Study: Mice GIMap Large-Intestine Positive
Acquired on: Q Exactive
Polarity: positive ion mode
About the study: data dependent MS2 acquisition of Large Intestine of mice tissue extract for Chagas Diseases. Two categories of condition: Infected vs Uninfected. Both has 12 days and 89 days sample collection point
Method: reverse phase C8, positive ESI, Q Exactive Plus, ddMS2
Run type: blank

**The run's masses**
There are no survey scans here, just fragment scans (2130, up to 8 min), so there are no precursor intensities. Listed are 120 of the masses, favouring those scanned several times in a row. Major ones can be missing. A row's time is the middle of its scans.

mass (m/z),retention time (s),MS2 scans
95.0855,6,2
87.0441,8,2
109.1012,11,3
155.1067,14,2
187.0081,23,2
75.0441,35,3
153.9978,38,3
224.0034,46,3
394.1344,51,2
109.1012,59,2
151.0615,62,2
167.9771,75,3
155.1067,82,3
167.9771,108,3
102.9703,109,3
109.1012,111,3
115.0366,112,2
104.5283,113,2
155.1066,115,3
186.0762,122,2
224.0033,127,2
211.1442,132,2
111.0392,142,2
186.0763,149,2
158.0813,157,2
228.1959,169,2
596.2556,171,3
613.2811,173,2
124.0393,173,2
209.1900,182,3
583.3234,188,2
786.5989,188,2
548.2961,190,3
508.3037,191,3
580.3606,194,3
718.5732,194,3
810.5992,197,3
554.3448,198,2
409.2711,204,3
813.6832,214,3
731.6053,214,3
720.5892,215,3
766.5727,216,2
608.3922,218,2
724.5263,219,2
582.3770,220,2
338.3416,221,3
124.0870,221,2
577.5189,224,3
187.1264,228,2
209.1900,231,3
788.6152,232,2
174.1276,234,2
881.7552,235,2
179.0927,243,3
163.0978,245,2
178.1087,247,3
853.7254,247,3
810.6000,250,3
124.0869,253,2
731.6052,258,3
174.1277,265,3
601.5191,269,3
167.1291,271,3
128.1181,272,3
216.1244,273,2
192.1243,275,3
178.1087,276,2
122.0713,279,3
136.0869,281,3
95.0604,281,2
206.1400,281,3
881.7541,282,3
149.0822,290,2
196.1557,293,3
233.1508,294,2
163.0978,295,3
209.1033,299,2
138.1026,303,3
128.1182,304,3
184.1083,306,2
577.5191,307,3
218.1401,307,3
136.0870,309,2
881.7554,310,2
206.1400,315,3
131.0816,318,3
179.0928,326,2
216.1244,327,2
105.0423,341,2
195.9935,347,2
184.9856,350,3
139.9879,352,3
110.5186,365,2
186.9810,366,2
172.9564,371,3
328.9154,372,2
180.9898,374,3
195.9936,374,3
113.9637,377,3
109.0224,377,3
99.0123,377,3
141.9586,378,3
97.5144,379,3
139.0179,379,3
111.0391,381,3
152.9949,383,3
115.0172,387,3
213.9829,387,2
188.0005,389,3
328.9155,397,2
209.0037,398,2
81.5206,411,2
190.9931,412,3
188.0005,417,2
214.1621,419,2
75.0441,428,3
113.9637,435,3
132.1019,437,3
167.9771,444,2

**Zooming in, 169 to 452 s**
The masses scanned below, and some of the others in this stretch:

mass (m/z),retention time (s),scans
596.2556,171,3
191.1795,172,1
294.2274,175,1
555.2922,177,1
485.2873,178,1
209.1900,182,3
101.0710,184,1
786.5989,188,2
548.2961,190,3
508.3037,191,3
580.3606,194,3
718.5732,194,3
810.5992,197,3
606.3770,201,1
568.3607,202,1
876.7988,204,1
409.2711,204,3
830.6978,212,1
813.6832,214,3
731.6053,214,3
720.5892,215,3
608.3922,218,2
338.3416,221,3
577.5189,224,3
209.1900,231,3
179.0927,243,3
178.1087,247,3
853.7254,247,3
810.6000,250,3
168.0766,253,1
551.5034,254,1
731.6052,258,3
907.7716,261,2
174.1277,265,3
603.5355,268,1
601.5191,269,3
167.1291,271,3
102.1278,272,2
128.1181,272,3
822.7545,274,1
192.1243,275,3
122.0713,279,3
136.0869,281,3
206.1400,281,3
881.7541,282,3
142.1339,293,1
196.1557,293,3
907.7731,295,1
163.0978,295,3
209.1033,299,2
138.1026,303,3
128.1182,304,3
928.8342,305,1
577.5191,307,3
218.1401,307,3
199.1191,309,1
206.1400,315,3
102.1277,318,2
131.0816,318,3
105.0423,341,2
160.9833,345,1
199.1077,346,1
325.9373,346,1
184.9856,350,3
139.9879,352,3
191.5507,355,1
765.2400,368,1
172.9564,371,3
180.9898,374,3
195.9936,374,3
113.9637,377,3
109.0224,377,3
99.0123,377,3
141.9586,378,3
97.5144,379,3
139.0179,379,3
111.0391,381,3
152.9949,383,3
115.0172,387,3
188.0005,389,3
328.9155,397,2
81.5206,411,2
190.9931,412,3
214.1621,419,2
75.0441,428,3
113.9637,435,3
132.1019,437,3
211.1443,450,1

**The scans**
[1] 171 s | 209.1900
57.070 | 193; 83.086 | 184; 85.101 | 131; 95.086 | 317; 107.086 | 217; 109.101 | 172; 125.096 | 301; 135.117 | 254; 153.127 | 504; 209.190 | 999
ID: Ion formula C14H25O+; adduct and structure open. Estimated probability 1.00.
Annotated peaks: 57.070: C4H9+ loss of C10H16O | 83.086: C6H11+ loss of C8H14O | 85.101: C6H13+ loss of C8H12O | 95.086: C7H11+ loss of C7H14O | 107.086: C8H11+ loss of C6H14O | 109.101: C8H13+ loss of C6H12O | 125.096: C8H13O+ loss of C6H12 | 135.117: C10H15+ loss of C4H10O | 153.127: C10H17O+ loss of C4H8 | 209.190: C14H25O+ precursor

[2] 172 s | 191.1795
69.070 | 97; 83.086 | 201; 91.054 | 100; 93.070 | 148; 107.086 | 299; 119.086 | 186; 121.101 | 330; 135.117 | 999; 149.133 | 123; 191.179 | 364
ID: Ion formula C14H23+; adduct and structure open. Estimated probability 1.00.
Annotated peaks: 69.070: C5H9+ loss of C9H14 | 83.086: C6H11+ loss of C8H12 | 91.054: C7H7+ loss of C7H16 | 93.070: C7H9+ loss of C7H14 | 107.086: C8H11+ loss of C6H12 | 119.086: C9H11+ loss of C5H12 | 121.101: C9H13+ loss of C5H10 | 135.117: C10H15+ loss of C4H8 | 149.133: C11H17+ loss of C3H6 | 191.179: C14H23+ precursor

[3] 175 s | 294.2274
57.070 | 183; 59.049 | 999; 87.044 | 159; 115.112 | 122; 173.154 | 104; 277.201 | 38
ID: Likely formula C14H28O5 ([M+NH4]+, ion C14H32NO5+). Estimated probability 0.96.
Annotated peaks: 57.070: C4H9+ | 59.049: C3H7O+ | 87.044: C4H7O2+ | 115.112: C7H15O+ loss of C7H17NO4 | 173.154: C10H21O2+ loss of C4H11NO3

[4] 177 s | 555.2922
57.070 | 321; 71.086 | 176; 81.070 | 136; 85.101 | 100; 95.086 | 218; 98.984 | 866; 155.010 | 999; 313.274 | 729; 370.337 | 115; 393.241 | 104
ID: Probably LPI 16:0, C25H49O12P, as [M+H-H2O]+. Estimated probability 0.82.
Annotated peaks: 57.070: C4H9+ | 71.086: C5H11+ | 81.070: C6H9+ | 85.101: C6H13+ | 95.086: C7H11+ | 98.984: H4O4P+ | 155.010: C3H8O5P+ | 313.274: C19H37O3+ | 393.241: C19H38O6P+ loss of C6H10O5

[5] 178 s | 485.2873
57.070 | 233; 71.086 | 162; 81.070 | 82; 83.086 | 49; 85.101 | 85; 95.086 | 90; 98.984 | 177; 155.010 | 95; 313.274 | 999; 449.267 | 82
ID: Tentatively the lipid LPG 16:0 (C22H45O9P, [M+H]+). Estimated probability 0.67.
Annotated peaks: 57.070: C4H9+ | 71.086: C5H11+ | 81.070: C6H9+ | 83.086: C6H11+ | 85.101: C6H13+ | 95.086: C7H11+ | 98.984: H4O4P+ | 155.010: C3H8O5P+ | 313.274: C19H37O3+ loss of C3H9O6P | 449.267: C22H42O7P+ loss of 2 H2O

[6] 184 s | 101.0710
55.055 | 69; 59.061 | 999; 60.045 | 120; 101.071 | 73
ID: Likely formula C4H8N2O ([M+H]+, ion C4H9N2O+). Estimated probability 0.98. Likely class: Carboxylic acids and derivatives.
Annotated peaks: 59.061: C2H7N2+ loss of C2H2O | 60.045: C2H6NO+ loss of C2H3N | 101.071: C4H9N2O+ precursor

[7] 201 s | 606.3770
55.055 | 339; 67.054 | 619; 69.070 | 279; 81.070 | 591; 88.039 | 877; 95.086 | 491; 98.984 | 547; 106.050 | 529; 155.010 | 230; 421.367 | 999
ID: Probably LPS 24:2, C30H56NO9P, as [M+H]+. Estimated probability 0.71.
Annotated peaks: 55.055: C4H7+ | 67.054: C5H7+ | 69.070: C5H9+ | 81.070: C6H9+ | 88.039: C3H6NO2+ | 95.086: C7H11+ | 98.984: H4O4P+ | 106.050: C3H8NO3+ | 155.010: C3H8O5P+ | 421.367: C27H49O3+ loss of C3H8NO6P

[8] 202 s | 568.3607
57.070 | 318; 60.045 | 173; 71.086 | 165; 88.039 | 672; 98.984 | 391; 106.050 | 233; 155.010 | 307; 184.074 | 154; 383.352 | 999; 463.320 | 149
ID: Tentatively the lipid LPS 21:0 (C27H54NO9P, [M+H]+). Estimated probability 0.70.
Annotated peaks: 57.070: C4H9+ | 60.045: C2H6NO+ | 71.086: C5H11+ | 88.039: C3H6NO2+ | 98.984: H4O4P+ | 106.050: C3H8NO3+ | 155.010: C3H8O5P+ | 184.074: C5H15NO4P+ | 383.352: C24H47O3+ loss of C3H8NO6P | 463.320: C24H48O6P+ loss of C3H7NO3

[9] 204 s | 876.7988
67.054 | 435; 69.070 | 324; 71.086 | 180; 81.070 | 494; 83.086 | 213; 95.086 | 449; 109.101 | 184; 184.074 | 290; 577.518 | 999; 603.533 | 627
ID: Ion formula C55H106NO6+; adduct and structure open. Estimated probability 1.00.
Annotated peaks: 67.054: C5H7+ | 69.070: C5H9+ | 71.086: C5H11+ | 81.070: C6H9+ | 83.086: C6H11+ | 95.086: C7H11+ | 109.101: C8H13+ | 577.518: C37H69O4+ | 603.533: C39H71O4+

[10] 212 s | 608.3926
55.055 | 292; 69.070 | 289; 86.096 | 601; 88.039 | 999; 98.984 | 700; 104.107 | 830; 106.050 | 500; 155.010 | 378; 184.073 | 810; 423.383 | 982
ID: [M+H]+ of LPS 24:1, C30H58NO9P. Estimated probability 0.95.
Annotated peaks: 55.055: C4H7+ | 69.070: C5H9+ | 86.096: C5H12N+ | 88.039: C3H6NO2+ | 98.984: H4O4P+ | 104.107: C5H14NO+ | 106.050: C3H8NO3+ | 155.010: C3H8O5P+ | 184.073: C5H15NO4P+ | 423.383: C27H51O3+ loss of C3H8NO6P

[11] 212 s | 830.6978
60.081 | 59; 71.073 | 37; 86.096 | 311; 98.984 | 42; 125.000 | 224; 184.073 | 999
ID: [M+H]+ of PC O-40:1, C48H96NO7P (rule-based lipid annotation).
Annotated peaks: 60.081: C3H10N+ | 86.096: C5H12N+ | 98.984: H4O4P+ | 125.000: C2H6O4P+ | 184.073: C5H15NO4P+

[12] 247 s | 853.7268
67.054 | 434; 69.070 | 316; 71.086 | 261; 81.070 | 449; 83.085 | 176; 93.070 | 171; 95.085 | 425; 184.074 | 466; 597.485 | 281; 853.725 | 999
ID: Low-mass fragments fit 95.085 C7H11+, 93.070 C7H9+, 83.085 C6H11+, 81.070 C6H9+, 71.086 C5H11+, 69.070 C5H9+, 67.054 C5H7+.

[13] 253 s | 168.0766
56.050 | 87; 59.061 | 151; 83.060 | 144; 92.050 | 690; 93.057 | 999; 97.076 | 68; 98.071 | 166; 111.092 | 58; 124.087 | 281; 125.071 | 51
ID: Ion formula C7H10N3O2+; adduct and structure open. Estimated probability 0.98.
Annotated peaks: 56.050: C3H6N+ loss of C4H4N2O2 | 59.061: C2H7N2+ loss of C5H3NO2 | 83.060: C4H7N2+ loss of C3H3NO2 | 92.050: C6H6N+ loss of CH4N2O2 | 93.057: C6H7N+• | 97.076: C5H9N2+ loss of C2HNO2 | 98.071: C4H8N3+ loss of C3H2O2 | 124.087: C6H10N3+ loss of CO2 | 125.071: C6H9N2O+ loss of HNCO

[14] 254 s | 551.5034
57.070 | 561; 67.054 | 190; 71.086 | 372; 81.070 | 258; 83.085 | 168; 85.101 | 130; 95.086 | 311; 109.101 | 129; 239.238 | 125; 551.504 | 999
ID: Ion formula C35H67O4+; adduct and structure open. Estimated probability 1.00. Likely class: Glycerolipids.
Annotated peaks: 57.070: C4H9+ | 67.054: C5H7+ | 71.086: C5H11+ | 81.070: C6H9+ | 83.085: C6H11+ | 85.101: C6H13+ | 95.086: C7H11+ | 109.101: C8H13+ | 239.238: C16H31O+ | 551.504: C35H67O4+ precursor

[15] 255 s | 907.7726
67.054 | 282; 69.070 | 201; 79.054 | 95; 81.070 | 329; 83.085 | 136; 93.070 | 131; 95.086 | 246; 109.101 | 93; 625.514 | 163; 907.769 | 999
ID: Best ion formula, uncertain: C57H104NaO6+.
Annotated peaks: 67.054: C5H7+ | 69.070: C5H9+ | 79.054: C6H7+ | 81.070: C6H9+ | 83.085: C6H11+ | 93.070: C7H9+ | 95.086: C7H11+ | 109.101: C8H13+ | 907.769: C57H104NaO6+ precursor

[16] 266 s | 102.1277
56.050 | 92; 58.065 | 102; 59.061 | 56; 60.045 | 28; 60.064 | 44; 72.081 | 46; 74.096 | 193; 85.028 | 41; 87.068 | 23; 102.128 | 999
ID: Ion formula C6H16N+; adduct and structure open. Possibly formed in the source. Estimated probability 1.00.
Annotated peaks: 58.065: C3H8N+ loss of C3H8 | 72.081: C4H10N+ loss of C2H6 | 74.096: C4H12N+ loss of C2H4 | 102.128: C6H16N+ precursor

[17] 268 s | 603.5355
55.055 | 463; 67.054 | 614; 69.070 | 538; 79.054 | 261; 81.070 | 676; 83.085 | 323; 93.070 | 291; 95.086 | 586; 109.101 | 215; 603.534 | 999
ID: Ion formula C39H71O4+; adduct and structure open. Estimated probability 1.00. Likely class: Glycerolipids.
Annotated peaks: 55.055: C4H7+ | 67.054: C5H7+ | 69.070: C5H9+ | 79.054: C6H7+ | 81.070: C6H9+ | 83.085: C6H11+ | 93.070: C7H9+ | 95.086: C7H11+ | 109.101: C8H13+ | 603.534: C39H71O4+ precursor

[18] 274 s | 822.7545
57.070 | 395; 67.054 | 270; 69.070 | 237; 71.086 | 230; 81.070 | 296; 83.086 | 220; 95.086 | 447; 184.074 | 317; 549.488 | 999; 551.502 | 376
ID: The ion is best explained as C51H100NO6+.
Annotated peaks: 57.070: C4H9+ | 67.054: C5H7+ | 69.070: C5H9+ | 71.086: C5H11+ | 81.070: C6H9+ | 83.086: C6H11+ | 95.086: C7H11+ | 549.488: C35H65O4+ | 551.502: C35H67O4+

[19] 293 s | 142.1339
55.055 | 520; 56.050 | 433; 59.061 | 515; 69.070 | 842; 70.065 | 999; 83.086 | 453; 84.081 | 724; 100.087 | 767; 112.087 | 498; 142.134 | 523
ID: Ion formula C7H16N3+; adduct and structure open. Estimated probability 0.91.
Annotated peaks: 55.055: C4H7+ loss of C3H9N3 | 56.050: C3H6N+ loss of C4H10N2 | 59.061: C2H7N2+ loss of C5H9N | 69.070: C5H9+ loss of C2H7N3 | 70.065: C4H8N+ loss of C3H8N2 | 83.086: C6H11+ loss of CH5N3 | 84.081: C5H10N+ loss of C2H6N2 | 100.087: C4H10N3+ loss of C3H6 | 112.087: C5H10N3+ loss of C2H6 | 142.134: C7H16N3+ precursor

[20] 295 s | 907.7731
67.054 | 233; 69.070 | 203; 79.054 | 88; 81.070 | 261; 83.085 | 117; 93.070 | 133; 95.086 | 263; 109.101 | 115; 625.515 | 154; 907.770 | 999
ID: Best ion formula, uncertain: C57H104NaO6+.
Annotated peaks: 67.054: C5H7+ | 69.070: C5H9+ | 79.054: C6H7+ | 81.070: C6H9+ | 83.085: C6H11+ | 93.070: C7H9+ | 95.086: C7H11+ | 109.101: C8H13+ | 625.515: C39H70NaO4+ | 907.770: C57H104NaO6+ precursor

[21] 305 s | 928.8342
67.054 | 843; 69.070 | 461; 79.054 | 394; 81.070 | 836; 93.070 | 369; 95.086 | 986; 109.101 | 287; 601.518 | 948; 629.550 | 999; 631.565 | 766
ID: [M+NH4]+ of TG 56:4, C59H106O6 (rule-based lipid annotation).
Annotated peaks: 67.054: C5H7+ | 69.070: C5H9+ | 79.054: C6H7+ | 81.070: C6H9+ | 93.070: C7H9+ | 95.086: C7H11+ | 109.101: C8H13+ | 601.518: C39H69O4+ | 629.550: C41H73O4+ | 631.565: C41H75O4+

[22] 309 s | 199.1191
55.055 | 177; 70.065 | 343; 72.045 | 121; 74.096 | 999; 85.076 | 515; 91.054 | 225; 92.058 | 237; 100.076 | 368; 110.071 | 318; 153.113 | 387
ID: Ion formula C8H15N4O2+; adduct and structure open. Estimated probability 0.98.
Annotated peaks: 55.055: C4H7+ loss of C4H8N4O2 | 70.065: C4H8N+ loss of C4H7N3O2 | 72.045: C3H6NO+ loss of C5H9N3O | 74.096: C4H12N+ loss of C4H3N3O2 | 85.076: C4H9N2+ loss of C4H6N2O2 | 100.076: C5H10NO+ loss of C3H5N3O | 110.071: C5H8N3+ loss of C3H7NO2 | 153.113: C7H13N4+ loss of CH2O2

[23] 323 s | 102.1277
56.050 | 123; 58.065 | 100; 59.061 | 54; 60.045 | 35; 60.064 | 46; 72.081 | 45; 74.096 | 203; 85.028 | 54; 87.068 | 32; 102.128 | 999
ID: Ion formula C6H16N+; adduct and structure open. Estimated probability 1.00. Likely class: Organonitrogen compounds. Possibly formed in the source.
Annotated peaks: 58.065: C3H8N+ loss of C3H8 | 72.081: C4H10N+ loss of C2H6 | 74.096: C4H12N+ loss of C2H4 | 102.128: C6H16N+ precursor

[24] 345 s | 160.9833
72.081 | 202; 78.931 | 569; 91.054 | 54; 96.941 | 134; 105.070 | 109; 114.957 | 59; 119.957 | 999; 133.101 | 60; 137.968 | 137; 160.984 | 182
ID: Reads as inorganic or metal-containing ion. This scan alone may not settle the call. Estimated probability 0.78.

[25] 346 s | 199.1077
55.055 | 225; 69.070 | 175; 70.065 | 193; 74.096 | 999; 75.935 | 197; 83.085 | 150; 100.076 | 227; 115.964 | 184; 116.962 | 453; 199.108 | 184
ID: [M+H]+ of C9H14N2O3; best candidate, uncertain: Metharbital, CCC1(CC)C(=O)NC(=O)N(C)C1=O. Estimated probability 0.53.
Annotated peaks: 55.055: C4H7+ loss of C5H8N2O3 | 69.070: C5H9+ loss of C4H6N2O3 | 70.065: C4H8N+ loss of C5H7NO3 | 74.096: C4H12N+ loss of C5H3NO3 | 83.085: C6H11+ loss of C3H4N2O3 | 100.076: C5H10NO+ loss of C4H5NO2 | 199.108: C9H15N2O3+ precursor
Possible structures for C9H14N2O3 [M+H]+ (probability): Metharbital, CCC1(CC)C(=O)NC(=O)N(C)C1=O (53%) | Probarbital, CCC1(C(C)C)C(=O)NC(=O)NC1=O (6%) | other (41%)

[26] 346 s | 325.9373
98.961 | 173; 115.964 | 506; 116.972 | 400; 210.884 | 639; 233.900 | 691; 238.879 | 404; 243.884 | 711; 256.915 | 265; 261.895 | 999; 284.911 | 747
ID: Reads as inorganic or metal-containing ion. Estimated probability 0.80.

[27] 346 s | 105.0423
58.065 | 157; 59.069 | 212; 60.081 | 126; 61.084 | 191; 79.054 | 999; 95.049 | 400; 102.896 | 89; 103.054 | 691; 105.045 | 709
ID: Ion formula C4H6N2Na+; adduct and structure open. This ion alone may not settle the call.

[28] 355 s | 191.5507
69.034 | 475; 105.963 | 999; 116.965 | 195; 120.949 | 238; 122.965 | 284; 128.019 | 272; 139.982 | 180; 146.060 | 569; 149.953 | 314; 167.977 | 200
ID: Reads as inorganic or metal-containing ion. Estimated probability 0.80.

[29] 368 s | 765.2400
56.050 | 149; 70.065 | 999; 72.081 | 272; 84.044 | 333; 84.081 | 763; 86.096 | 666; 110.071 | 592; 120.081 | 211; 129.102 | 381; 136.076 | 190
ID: Low-mass fragments fit 136.076 C8H10NO+, 129.102 C6H13N2O+, 120.081 C8H10N+, 110.071 C5H8N3+, 86.096 C5H12N+, 84.081 C5H10N+, 84.044 C4H6NO+, 72.081 C4H10N+, 70.065 C4H8N+, 56.050 C3H6N+. Commonly read as 136.076 (tyrosine immonium), 120.081 (phenylalanine immonium), 110.071 (histidine immonium), though other structures fit.

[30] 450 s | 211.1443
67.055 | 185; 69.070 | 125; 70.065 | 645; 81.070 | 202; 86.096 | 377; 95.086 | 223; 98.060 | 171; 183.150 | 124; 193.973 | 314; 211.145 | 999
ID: [M+H]+ of C11H18N2O2; probably Cyclo(proline-leucine), CC(C)CC1NC(=O)C2CCCN2C1=O or a near isomer. Estimated probability 0.84.
Annotated peaks: 67.055: C5H7+ loss of C6H12N2O2 | 69.070: C5H9+ loss of C6H10N2O2 | 70.065: C4H8N+ loss of C7H11NO2 | 81.070: C6H9+ loss of C5H10N2O2 | 86.096: C5H12N+ loss of C6H7NO2 | 95.086: C7H11+ loss of C4H8N2O2 | 98.060: C5H8NO+ loss of C6H11NO | 183.150: C10H19N2O+ loss of CO | 211.145: C11H19N2O2+ precursor
Possible structures for C11H18N2O2 [M+H]+ (probability): Cyclo(proline-leucine), CC(C)CC1NC(=O)C2CCCN2C1=O (43%) | other (57%)

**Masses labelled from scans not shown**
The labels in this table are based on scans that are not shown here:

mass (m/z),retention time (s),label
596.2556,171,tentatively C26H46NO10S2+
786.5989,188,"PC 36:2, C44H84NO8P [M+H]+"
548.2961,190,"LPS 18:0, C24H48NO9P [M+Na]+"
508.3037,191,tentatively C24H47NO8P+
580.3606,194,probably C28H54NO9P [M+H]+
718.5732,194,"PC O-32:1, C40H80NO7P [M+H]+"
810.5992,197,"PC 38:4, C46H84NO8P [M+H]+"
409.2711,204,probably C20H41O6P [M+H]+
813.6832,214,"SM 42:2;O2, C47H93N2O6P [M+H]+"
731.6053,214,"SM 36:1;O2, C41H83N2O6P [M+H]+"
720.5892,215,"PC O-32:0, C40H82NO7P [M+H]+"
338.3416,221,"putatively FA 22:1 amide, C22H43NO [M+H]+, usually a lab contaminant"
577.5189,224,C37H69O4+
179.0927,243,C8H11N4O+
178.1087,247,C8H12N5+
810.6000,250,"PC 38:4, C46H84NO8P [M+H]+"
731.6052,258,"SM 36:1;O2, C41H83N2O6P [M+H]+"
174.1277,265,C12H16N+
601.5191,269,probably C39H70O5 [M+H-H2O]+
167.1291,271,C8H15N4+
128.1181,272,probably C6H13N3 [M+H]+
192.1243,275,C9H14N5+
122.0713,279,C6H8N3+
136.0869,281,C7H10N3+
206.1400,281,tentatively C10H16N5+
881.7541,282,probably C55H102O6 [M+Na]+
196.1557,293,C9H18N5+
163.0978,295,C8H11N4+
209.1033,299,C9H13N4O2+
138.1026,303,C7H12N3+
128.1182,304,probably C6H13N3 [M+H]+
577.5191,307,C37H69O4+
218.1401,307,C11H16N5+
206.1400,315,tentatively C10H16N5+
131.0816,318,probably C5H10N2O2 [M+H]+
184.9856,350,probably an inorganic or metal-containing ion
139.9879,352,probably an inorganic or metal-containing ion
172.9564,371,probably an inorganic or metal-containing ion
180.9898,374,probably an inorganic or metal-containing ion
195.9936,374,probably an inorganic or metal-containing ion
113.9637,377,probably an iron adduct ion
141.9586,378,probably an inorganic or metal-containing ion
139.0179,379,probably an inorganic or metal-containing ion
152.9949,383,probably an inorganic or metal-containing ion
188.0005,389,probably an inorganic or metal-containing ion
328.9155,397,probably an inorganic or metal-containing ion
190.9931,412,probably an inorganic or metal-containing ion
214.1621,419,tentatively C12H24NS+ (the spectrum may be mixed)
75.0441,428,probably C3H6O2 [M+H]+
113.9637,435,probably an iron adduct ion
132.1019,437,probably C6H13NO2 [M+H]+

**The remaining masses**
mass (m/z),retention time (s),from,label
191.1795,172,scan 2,C14H23+
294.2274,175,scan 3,probably C14H28O5 [M+NH4]+
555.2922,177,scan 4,"likely LPI 16:0, C25H49O12P [M+H-H2O]+"
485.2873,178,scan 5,"tentatively LPG 16:0, C22H45O9P [M+H]+"
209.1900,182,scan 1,C14H25O+
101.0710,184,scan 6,probably C4H8N2O [M+H]+
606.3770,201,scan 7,"likely LPS 24:2, C30H56NO9P [M+H]+"
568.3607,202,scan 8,"tentatively LPS 21:0, C27H54NO9P [M+H]+"
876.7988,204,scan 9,C55H106NO6+
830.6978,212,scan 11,"PC O-40:1, C48H96NO7P [M+H]+"
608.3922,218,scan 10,"LPS 24:1, C30H58NO9P [M+H]+"
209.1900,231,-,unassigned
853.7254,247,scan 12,unassigned
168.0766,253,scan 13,C7H10N3O2+
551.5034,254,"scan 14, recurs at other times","C35H67O4+ (perhaps background, or a peak's tail)"
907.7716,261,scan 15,tentatively C57H104NaO6+
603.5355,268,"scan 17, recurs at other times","C39H71O4+ (perhaps background, or a peak's tail)"
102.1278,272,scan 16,C6H16N+
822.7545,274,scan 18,C51H100NO6+
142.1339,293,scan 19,C7H16N3+
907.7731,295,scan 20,tentatively C57H104NaO6+
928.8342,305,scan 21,"TG 56:4, C59H106O6 [M+NH4]+"
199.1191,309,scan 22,C8H15N4O2+
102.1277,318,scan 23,C6H16N+
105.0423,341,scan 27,probably C4H6N2Na+
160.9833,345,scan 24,probably an inorganic or metal-containing ion
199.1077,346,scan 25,"tentatively Metharbital, C9H14N2O3 [M+H]+"
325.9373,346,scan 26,probably an inorganic or metal-containing ion
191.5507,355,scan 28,probably an inorganic or metal-containing ion
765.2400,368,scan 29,unassigned
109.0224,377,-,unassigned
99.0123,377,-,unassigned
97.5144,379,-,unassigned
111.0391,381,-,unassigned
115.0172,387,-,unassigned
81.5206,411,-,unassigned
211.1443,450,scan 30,"likely Cyclo(proline-leucine) or an isomer, C11H18N2O2 [M+H]+"